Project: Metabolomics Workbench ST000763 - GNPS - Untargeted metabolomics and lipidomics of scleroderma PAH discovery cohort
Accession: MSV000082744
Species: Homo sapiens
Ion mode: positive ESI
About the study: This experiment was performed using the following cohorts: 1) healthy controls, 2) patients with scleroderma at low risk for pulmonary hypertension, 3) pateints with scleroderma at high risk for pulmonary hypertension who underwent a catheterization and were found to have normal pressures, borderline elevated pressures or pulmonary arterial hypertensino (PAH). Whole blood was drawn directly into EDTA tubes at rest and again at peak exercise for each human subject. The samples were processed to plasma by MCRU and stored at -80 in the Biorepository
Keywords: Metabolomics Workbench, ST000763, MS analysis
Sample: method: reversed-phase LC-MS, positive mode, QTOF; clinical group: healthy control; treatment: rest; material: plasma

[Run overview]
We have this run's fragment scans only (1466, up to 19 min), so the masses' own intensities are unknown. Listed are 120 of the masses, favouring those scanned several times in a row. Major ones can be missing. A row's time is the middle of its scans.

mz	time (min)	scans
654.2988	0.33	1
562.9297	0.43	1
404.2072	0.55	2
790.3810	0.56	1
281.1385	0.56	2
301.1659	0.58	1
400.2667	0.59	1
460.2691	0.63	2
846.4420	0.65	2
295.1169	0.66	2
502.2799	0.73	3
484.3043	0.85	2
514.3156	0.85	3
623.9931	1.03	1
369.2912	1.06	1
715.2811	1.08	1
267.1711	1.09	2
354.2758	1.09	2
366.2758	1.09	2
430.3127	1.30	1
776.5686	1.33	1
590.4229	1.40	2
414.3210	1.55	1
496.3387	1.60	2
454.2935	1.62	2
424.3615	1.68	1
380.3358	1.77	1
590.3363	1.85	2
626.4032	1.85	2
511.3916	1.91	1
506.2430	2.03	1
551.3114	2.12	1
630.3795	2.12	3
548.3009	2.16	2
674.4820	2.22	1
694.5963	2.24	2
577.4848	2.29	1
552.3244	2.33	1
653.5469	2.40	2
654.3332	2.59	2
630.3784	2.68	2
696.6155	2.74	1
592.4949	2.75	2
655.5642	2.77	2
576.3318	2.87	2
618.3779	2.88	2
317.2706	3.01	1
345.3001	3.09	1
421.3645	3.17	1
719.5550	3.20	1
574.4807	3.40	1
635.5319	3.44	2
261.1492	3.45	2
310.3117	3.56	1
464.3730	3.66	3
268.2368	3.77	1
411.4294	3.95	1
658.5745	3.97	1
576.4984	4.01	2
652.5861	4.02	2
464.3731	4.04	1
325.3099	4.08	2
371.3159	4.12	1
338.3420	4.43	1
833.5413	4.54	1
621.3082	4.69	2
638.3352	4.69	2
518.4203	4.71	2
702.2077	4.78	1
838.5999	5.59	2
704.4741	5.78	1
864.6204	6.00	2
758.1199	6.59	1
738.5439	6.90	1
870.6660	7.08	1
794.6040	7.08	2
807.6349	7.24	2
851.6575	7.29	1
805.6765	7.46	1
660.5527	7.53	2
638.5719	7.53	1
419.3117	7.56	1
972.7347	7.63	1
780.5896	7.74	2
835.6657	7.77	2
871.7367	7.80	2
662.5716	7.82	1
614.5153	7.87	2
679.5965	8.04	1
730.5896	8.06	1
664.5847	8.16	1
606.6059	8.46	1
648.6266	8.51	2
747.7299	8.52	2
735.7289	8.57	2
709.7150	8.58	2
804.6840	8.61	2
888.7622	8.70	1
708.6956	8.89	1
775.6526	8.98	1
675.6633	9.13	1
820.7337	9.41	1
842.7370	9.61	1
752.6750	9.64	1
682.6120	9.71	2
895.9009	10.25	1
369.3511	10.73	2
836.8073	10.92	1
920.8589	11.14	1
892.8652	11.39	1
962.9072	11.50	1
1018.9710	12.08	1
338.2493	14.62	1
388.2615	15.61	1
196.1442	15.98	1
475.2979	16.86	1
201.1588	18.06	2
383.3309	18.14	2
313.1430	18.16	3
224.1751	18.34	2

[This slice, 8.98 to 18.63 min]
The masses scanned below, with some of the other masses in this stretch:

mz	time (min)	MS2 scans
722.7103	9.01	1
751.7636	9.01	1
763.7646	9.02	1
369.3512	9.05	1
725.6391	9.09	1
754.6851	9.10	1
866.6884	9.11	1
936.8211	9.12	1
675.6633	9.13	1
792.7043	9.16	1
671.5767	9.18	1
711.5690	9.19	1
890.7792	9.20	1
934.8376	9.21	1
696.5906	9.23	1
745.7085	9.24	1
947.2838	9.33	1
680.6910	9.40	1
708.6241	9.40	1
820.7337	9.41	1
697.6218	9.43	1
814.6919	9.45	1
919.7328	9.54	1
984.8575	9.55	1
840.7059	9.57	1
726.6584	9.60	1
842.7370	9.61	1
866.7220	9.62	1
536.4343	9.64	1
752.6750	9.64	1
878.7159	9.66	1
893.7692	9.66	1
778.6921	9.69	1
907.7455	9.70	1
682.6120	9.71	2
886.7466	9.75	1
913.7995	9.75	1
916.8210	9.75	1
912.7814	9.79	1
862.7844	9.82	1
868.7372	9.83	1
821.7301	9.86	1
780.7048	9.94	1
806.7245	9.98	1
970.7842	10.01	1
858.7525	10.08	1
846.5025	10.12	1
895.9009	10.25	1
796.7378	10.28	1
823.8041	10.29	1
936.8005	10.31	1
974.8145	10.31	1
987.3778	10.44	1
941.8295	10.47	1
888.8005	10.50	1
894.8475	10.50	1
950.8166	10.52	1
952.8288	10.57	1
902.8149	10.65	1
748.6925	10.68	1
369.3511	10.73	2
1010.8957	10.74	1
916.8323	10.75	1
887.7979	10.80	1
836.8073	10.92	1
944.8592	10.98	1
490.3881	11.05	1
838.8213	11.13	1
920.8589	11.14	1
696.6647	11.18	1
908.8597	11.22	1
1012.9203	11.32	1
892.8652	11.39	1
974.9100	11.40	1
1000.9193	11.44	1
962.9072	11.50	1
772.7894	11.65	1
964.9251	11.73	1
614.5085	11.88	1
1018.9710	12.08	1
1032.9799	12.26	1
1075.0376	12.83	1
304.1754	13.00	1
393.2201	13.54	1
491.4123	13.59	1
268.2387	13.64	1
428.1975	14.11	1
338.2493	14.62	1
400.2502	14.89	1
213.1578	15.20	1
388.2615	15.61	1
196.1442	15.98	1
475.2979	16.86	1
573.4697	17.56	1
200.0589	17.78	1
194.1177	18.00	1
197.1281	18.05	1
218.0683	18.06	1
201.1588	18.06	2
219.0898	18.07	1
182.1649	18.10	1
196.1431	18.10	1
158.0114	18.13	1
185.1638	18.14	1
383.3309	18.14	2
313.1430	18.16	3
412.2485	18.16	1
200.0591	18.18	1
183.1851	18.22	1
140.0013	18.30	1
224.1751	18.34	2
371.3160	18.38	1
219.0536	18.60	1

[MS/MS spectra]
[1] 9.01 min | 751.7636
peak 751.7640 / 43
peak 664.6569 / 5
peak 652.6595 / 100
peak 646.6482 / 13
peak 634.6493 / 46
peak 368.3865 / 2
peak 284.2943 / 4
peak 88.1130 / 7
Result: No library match. Tentative formulas, best first: C48H99N2O3+, score 0.44. By mass alone: 88.1130 C5H14N+.

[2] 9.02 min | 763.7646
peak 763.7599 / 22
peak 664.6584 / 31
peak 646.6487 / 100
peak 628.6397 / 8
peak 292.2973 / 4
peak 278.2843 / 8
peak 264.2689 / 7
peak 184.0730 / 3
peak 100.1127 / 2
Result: Likely formula C49H95NO3 ([M+NH4]+, ion C49H99N2O3+).
Assigned peaks: 264.2689: C18H34N+; 278.2843: C19H36N+; 646.6487: C43H84NO2+; 664.6584: C43H86NO3+; 763.7599: C49H99N2O3+ precursor

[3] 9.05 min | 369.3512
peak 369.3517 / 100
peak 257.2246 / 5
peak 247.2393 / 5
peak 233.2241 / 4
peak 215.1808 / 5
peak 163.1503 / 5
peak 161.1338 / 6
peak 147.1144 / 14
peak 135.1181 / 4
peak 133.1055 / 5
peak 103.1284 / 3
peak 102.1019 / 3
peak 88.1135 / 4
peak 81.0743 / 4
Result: Ion formula C27H45+; adduct and structure open.

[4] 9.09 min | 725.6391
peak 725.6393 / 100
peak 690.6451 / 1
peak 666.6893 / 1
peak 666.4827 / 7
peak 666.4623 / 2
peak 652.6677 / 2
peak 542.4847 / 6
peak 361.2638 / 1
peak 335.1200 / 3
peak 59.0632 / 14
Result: Ion formula C43H85N2O6+; adduct and structure open. This ion alone may not settle the call.

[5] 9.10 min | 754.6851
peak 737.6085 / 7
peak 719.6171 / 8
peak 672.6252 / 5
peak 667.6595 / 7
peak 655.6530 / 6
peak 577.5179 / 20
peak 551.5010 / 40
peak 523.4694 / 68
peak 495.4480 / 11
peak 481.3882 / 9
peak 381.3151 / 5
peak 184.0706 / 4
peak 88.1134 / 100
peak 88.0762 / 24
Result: Ion formula probably C46H92NO6+. A better scan would help confirm this.

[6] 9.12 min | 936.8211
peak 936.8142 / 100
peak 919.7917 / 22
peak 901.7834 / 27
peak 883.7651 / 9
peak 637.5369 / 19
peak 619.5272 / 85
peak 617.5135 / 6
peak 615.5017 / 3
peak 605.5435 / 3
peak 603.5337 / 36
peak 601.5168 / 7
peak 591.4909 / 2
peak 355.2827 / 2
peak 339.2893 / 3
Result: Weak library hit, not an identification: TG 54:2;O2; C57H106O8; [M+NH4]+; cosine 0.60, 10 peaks. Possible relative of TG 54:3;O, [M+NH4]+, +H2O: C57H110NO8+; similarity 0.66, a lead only. Formula: undetermined. Losses from the precursor: H2O + NH3 to 901.7834.

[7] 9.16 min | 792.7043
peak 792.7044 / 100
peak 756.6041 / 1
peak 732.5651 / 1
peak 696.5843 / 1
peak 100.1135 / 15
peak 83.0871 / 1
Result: Ion formula probably C49H94NO6+. A better scan would help confirm this.

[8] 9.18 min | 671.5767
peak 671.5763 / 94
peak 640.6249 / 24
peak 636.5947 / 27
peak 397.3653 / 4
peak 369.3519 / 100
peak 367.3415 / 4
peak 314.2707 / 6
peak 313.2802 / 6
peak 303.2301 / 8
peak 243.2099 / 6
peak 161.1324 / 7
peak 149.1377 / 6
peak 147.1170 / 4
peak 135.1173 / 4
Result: Tentatively the lipid CE 20:5 (C47H74O2, [M+H]+). A better scan would help confirm this.
Assigned peaks: 161.1324: C12H17+; 243.2099: C18H27+; 369.3519: C27H45+; 671.5763: C47H75O2+ precursor

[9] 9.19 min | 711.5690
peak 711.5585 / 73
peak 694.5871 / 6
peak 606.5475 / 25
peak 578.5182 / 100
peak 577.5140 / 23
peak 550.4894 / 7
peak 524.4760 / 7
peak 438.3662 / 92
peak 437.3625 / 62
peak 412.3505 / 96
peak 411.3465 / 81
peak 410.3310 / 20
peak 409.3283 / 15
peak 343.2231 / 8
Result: Ion formula probably C47H76NaO3+. This ion alone may not settle the call.

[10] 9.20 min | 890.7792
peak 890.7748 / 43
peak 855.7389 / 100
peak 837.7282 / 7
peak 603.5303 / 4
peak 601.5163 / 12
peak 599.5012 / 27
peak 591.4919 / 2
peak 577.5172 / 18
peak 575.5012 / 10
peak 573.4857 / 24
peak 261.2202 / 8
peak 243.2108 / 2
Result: Ion formula C55H104NO7+; adduct and structure open.

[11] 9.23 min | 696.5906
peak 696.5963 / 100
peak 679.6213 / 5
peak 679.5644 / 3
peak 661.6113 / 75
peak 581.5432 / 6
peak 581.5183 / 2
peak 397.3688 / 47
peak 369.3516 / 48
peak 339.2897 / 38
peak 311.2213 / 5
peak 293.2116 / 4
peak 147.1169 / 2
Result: Likely formula C45H74O4 ([M+NH4]+, ion C45H78NO4+). Likely class: Steroids and steroid derivatives.
Assigned peaks: 293.2116: C18H29O3+; 311.2213: C18H31O4+; 339.2897: C21H39O3+; 369.3516: C27H45+; 397.3688: C25H49O3+; 679.5644: C45H75O4+; 696.5963: C45H78NO4+ precursor

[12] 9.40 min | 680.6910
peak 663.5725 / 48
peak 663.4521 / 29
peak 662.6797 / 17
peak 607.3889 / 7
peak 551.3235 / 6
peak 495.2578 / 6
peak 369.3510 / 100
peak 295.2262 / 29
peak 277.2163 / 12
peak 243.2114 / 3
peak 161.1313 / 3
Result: Likely formula C44H89NO3 ([M+H]+, ion C44H90NO3+).

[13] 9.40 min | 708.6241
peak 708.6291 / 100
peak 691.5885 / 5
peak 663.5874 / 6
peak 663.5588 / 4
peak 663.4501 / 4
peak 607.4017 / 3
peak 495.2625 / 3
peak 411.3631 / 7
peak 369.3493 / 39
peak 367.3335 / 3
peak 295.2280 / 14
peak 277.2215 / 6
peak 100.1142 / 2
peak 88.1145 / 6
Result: Likely formula C47H78O3 ([M+NH4]+, ion C47H82NO3+).

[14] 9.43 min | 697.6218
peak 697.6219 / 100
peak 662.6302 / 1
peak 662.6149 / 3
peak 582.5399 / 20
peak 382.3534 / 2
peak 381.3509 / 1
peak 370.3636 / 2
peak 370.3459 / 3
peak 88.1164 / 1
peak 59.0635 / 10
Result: Likely inorganic or metal-containing ion. A better scan would help confirm this.

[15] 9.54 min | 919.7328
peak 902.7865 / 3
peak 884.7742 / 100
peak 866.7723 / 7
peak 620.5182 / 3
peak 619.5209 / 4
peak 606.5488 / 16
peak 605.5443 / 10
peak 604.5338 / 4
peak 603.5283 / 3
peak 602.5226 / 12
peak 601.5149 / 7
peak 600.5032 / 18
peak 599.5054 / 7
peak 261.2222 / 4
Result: Ion formula C57H100NaO7+; adduct and structure open. This ion alone may not settle the call.

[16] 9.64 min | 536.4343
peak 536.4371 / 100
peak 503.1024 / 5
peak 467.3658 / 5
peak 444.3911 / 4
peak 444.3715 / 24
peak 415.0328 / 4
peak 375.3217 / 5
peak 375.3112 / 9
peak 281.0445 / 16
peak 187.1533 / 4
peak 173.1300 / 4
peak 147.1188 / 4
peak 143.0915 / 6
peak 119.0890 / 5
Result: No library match. Formula: undetermined.

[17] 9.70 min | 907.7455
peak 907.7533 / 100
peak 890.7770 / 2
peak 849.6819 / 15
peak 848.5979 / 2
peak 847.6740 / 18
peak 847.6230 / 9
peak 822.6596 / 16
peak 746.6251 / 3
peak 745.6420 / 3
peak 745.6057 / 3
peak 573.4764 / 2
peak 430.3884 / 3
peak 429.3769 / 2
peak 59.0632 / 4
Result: Ion formula probably C57H99N2O6+. This ion alone may not settle the call.
Assigned peaks: 430.3884: C25H52NO4+; 745.6057: C45H81N2O6+; 745.6420: C46H85N2O5+; 746.6251: C50H82O4+•; 822.6596: C52H88NO6+; 847.6740: C54H89NO6+•; 849.6819: C54H91NO6+•; 907.7533: C57H99N2O6+ precursor

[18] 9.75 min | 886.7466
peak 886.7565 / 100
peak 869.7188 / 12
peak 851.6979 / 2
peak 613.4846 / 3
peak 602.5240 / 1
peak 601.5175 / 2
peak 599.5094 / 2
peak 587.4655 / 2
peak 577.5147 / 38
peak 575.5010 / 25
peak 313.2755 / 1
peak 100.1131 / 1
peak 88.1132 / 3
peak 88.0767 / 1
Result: Ion formula C55H100NO7+; adduct and structure open.

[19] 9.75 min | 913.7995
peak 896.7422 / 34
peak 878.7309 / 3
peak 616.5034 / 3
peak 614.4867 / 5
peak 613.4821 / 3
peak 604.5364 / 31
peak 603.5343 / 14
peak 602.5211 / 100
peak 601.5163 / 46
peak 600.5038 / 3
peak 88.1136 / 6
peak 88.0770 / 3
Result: Ion formula probably C58H106NO6+. What was isolated is the M+1 isotope of that ion.

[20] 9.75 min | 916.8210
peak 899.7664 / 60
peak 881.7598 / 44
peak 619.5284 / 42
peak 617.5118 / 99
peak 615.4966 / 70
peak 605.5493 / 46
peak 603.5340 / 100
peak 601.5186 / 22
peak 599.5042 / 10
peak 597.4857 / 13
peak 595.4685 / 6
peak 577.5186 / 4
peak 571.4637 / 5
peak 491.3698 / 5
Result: Ion formula probably C58H108NO6+.

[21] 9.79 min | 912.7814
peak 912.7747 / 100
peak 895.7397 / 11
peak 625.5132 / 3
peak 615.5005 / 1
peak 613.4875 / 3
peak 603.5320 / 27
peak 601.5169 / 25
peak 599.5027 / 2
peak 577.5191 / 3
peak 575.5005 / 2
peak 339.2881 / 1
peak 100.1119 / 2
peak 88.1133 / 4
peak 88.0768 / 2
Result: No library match. Formula: undetermined. By mass alone: 100.1119 C6H14N+, 88.1133 C5H14N+, 88.0768 C4H10NO+.

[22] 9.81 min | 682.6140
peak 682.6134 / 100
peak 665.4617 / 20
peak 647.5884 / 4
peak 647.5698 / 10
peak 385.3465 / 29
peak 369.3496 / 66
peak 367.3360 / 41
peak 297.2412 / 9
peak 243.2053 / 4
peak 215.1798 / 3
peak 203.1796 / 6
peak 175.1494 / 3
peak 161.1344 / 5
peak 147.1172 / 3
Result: Ion formula probably C45H80NO3+.

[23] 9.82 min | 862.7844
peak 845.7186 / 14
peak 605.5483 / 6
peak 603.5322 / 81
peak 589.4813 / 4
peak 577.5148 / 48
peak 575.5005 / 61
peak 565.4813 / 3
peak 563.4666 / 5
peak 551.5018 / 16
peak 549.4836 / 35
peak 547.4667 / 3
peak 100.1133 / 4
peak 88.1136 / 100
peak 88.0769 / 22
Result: Ion formula C54H104NO6+; adduct and structure open.

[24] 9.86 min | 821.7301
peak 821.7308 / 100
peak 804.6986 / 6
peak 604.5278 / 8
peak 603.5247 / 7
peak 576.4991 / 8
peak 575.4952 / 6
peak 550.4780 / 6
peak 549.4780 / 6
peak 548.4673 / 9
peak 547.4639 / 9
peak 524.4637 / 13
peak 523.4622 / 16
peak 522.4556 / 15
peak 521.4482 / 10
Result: Ion formula probably C50H97N2O6+. This ion alone may not settle the call.
Assigned peaks: 521.4482: C32H59NO4+•; 522.4556: C32H60NO4+; 547.4639: C34H61NO4+•; 548.4673: C34H62NO4+; 549.4780: C34H63NO4+•; 575.4952: C36H65NO4+•; 576.4991: C36H66NO4+; 603.5247: C38H69NO4+•; 604.5278: C38H70NO4+; 821.7308: C50H97N2O6+ precursor

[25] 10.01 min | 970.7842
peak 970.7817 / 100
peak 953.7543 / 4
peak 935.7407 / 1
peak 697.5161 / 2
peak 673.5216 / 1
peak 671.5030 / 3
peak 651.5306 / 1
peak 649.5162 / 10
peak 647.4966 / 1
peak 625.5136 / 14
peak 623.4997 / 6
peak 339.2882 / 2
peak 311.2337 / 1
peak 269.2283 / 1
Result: Ion formula C63H104NO6+; adduct and structure open.

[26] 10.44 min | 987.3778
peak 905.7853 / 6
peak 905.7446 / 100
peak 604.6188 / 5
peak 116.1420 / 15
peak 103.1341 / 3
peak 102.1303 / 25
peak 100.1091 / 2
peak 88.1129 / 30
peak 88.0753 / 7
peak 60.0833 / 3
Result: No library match. Formula: undetermined. By mass alone: 88.1129 C5H14N+, 88.0753 C4H10NO+.

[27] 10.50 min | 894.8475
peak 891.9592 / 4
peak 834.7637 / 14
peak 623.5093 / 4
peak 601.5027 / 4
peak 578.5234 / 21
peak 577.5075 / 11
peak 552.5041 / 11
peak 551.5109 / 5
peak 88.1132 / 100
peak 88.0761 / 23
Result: Ion formula probably C56H112NO6+.

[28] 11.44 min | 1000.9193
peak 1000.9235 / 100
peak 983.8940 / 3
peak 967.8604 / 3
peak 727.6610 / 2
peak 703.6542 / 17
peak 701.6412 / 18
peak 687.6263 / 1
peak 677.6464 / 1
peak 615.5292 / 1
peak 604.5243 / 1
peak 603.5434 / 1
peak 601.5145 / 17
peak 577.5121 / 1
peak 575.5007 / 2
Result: triacylglycerol; TG 61:3; C64H118O6; [M+NH4]+.
Assigned peaks: 575.5007: C37H67O4+; 687.6263: C45H83O4+; 701.6412: C46H85O4+; 727.6610: C48H87O4+; 1000.9235: C64H122NO6+ precursor

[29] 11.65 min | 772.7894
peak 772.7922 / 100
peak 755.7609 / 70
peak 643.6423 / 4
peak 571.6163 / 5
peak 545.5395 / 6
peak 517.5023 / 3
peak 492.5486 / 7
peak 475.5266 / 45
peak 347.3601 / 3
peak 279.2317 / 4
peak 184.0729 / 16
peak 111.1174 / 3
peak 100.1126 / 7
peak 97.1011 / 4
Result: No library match. Formula: undetermined. By mass alone: 100.1126 C6H14N+, 97.1011 C7H13+.

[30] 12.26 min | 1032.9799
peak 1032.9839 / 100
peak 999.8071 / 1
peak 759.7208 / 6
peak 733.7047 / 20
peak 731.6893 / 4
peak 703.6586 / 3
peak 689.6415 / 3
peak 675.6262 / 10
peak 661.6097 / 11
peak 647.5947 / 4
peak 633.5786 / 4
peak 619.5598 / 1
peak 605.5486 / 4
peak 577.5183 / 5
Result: Ion formula probably C66H130NO6+.
Assigned peaks: 577.5183: C37H69O4+; 605.5486: C39H73O4+; 633.5786: C41H77O4+; 647.5947: C42H79O4+; 661.6097: C43H81O4+; 675.6262: C44H83O4+; 689.6415: C45H85O4+; 703.6586: C46H87O4+; 731.6893: C48H91O4+; 733.7047: C48H93O4+; 759.7208: C50H95O4+; 1032.9839: C66H130NO6+ precursor

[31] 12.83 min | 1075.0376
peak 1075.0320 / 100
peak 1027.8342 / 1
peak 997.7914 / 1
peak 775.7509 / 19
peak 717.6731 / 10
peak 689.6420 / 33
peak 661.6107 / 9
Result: Ion formula probably C69H136NO6+.
Assigned peaks: 661.6107: C43H81O4+; 689.6420: C45H85O4+; 717.6731: C47H89O4+; 775.7509: C51H99O4+; 1075.0320: C69H136NO6+ precursor

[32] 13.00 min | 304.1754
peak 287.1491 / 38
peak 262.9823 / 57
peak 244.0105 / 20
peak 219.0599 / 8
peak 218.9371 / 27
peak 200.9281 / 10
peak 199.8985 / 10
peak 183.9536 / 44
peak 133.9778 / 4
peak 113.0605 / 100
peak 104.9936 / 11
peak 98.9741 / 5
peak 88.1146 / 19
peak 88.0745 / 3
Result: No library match. Formula: undetermined. Losses from the precursor: NH3 to 287.1491. By mass alone: 113.0605 C6H9O2+.

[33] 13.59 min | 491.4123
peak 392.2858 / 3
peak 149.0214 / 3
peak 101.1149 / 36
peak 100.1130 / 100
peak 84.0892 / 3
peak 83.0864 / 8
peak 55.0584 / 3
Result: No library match. Formula: undetermined. By mass alone: 100.1130 C6H14N+, 83.0864 C6H11+.

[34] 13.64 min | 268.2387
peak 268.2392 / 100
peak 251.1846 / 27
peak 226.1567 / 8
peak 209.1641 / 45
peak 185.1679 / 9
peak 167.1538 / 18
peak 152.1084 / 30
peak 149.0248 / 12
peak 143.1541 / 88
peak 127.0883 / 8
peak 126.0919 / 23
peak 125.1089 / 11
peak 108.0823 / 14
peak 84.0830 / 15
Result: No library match. Formula: undetermined. By mass alone: 143.1541 C8H19N2+, 126.0919 C7H12NO+.

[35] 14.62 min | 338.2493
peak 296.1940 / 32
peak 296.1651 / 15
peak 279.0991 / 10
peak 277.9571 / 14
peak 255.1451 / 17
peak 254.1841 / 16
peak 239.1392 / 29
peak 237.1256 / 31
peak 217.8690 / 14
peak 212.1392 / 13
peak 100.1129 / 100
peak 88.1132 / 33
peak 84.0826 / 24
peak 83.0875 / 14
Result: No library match. Formula: undetermined. By mass alone: 100.1129 C6H14N+, 88.1132 C5H14N+.

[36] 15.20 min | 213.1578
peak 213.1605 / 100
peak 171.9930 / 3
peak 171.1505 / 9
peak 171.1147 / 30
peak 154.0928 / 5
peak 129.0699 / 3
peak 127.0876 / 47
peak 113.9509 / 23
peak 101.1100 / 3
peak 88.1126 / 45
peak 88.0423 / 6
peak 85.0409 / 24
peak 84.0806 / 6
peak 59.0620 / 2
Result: Likely formula C11H20N2O2 ([M+H]+, ion C11H21N2O2+).
Assigned peaks: 84.0806: C5H10N+; 88.1126: C5H14N+; 127.0876: C6H11N2O+; 171.1505: C9H19N2O+; 213.1605: C11H21N2O2+ precursor

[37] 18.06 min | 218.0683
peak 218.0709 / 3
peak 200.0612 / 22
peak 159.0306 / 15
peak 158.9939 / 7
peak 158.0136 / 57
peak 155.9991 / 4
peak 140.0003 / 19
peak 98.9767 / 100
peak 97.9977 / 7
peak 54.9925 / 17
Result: Probably not a sample metabolite as such: calcium adduct ion, CaC5H17NO4Na+.

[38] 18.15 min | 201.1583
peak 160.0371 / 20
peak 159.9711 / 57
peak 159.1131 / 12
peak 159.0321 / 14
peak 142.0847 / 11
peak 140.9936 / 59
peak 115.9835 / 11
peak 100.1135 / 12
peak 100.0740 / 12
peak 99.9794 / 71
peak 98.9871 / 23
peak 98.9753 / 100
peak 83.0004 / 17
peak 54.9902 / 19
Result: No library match. Formula: undetermined. Losses from the precursor: C3H6 to 159.1131, C3H9N to 142.0847.

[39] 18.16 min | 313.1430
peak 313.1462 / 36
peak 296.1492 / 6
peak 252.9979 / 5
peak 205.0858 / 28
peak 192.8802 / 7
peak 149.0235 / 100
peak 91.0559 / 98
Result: [M+H]+ of C19H20O4; probably Benzyl butyl phthalate, CCCCOC(=O)c1ccccc1C(=O)OCc1ccccc1 or a near isomer. Likely class: Benzene and substituted derivatives. A better scan would help confirm this.
Assigned peaks: 149.0235: C8H5O3+; 205.0858: C12H13O3+; 313.1462: C19H21O4+ precursor

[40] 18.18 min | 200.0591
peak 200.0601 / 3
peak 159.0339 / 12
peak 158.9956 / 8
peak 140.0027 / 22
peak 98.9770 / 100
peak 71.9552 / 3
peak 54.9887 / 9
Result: Probably not a sample metabolite as such: calcium adduct ion, CaC7H14NO3+.

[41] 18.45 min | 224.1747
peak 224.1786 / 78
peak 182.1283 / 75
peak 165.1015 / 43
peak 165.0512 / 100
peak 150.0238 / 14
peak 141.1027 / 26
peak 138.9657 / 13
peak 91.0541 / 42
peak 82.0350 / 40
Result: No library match. Formula: undetermined. Losses from the precursor: C3H6 to 182.1283, C3H9N to 165.1015. By mass alone: 91.0541 C7H7+.

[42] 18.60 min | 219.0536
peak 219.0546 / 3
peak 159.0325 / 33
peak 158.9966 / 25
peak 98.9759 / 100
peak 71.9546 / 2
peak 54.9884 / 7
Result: Likely metal adduct ion.

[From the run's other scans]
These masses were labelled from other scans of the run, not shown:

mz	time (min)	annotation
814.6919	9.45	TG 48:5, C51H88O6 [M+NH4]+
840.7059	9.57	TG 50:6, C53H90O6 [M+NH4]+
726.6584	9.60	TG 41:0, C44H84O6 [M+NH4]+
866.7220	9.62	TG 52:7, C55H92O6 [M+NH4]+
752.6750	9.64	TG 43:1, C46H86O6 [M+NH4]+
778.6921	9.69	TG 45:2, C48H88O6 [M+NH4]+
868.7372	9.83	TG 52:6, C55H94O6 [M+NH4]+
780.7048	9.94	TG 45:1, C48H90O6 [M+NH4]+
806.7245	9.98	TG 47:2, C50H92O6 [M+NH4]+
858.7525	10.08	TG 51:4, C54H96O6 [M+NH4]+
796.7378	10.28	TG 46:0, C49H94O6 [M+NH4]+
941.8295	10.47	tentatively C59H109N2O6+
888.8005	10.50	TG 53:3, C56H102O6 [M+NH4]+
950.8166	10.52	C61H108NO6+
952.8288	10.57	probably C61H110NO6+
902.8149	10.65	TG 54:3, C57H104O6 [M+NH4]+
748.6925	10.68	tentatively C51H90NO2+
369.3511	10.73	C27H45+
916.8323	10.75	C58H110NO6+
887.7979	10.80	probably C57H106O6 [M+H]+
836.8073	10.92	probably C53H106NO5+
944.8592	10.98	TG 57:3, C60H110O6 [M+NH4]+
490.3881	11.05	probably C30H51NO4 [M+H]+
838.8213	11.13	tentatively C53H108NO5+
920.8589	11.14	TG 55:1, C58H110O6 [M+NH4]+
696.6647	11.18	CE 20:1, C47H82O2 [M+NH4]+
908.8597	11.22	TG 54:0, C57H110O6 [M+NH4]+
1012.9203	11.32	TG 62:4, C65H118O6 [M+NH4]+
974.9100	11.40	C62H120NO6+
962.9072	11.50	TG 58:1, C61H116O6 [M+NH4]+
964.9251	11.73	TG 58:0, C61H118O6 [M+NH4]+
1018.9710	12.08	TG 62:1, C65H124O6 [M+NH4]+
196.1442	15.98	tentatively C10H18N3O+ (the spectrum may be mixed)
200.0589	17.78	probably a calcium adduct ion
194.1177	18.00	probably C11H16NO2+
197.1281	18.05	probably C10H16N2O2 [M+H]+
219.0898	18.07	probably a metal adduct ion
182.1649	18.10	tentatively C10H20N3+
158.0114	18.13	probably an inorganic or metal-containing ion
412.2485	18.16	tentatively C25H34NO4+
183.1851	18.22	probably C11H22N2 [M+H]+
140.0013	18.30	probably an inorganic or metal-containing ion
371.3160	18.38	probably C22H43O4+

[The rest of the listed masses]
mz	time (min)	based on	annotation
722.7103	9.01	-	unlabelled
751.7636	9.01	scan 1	unlabelled
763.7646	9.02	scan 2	probably C49H95NO3 [M+NH4]+
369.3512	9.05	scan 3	probably C27H45+
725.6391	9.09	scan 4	probably C43H85N2O6+
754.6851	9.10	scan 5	tentatively C46H92NO6+
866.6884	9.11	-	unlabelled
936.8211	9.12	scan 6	unlabelled
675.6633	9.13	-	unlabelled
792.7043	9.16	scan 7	tentatively C49H94NO6+
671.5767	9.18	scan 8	tentatively CE 20:5, C47H74O2 [M+H]+
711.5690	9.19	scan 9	tentatively C47H76NaO3+
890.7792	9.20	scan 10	probably C55H104NO7+
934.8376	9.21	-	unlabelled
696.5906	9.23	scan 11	probably C45H74O4 [M+NH4]+
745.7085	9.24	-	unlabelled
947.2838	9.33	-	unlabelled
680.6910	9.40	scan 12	probably C44H89NO3 [M+H]+
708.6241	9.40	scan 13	probably C47H78O3 [M+NH4]+
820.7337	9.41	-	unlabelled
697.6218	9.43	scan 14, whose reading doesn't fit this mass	unlabelled
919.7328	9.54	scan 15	probably C57H100NaO7+
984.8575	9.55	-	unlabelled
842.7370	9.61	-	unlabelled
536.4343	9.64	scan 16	unlabelled
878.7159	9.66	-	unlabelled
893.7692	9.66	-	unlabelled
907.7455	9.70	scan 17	tentatively C57H99N2O6+
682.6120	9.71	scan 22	tentatively C45H80NO3+
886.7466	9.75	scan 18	probably C55H100NO7+
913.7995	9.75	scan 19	perhaps an isotope peak of C58H106NO6+
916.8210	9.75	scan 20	perhaps an isotope peak of C58H108NO6+
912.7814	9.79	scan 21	unlabelled
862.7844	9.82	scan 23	probably C54H104NO6+
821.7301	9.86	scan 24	tentatively C50H97N2O6+
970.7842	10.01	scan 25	probably C63H104NO6+
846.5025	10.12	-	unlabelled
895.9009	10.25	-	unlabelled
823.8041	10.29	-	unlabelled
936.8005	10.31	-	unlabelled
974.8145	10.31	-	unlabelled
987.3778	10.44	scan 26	unlabelled
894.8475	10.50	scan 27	tentatively C56H112NO6+
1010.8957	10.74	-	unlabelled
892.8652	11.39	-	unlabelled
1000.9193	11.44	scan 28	TG 61:3, C64H118O6 [M+NH4]+
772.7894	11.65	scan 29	unlabelled
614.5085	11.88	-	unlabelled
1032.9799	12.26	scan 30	tentatively C66H130NO6+
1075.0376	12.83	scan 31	tentatively C69H136NO6+
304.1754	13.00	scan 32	unlabelled
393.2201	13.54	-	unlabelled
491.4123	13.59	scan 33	unlabelled
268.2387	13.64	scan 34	unlabelled
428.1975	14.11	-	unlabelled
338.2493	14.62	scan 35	unlabelled
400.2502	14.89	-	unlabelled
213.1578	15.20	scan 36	probably C11H20N2O2 [M+H]+
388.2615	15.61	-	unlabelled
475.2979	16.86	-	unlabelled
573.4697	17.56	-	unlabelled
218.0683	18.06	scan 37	probably a calcium adduct ion
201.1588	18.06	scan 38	unlabelled
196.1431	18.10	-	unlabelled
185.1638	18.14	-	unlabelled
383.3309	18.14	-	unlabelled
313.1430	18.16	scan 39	likely Benzyl butyl phthalate or an isomer, C19H20O4 [M+H]+, usually a lab contaminant
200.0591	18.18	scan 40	probably a calcium adduct ion
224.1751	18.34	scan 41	unlabelled
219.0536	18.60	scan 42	probably a metal adduct ion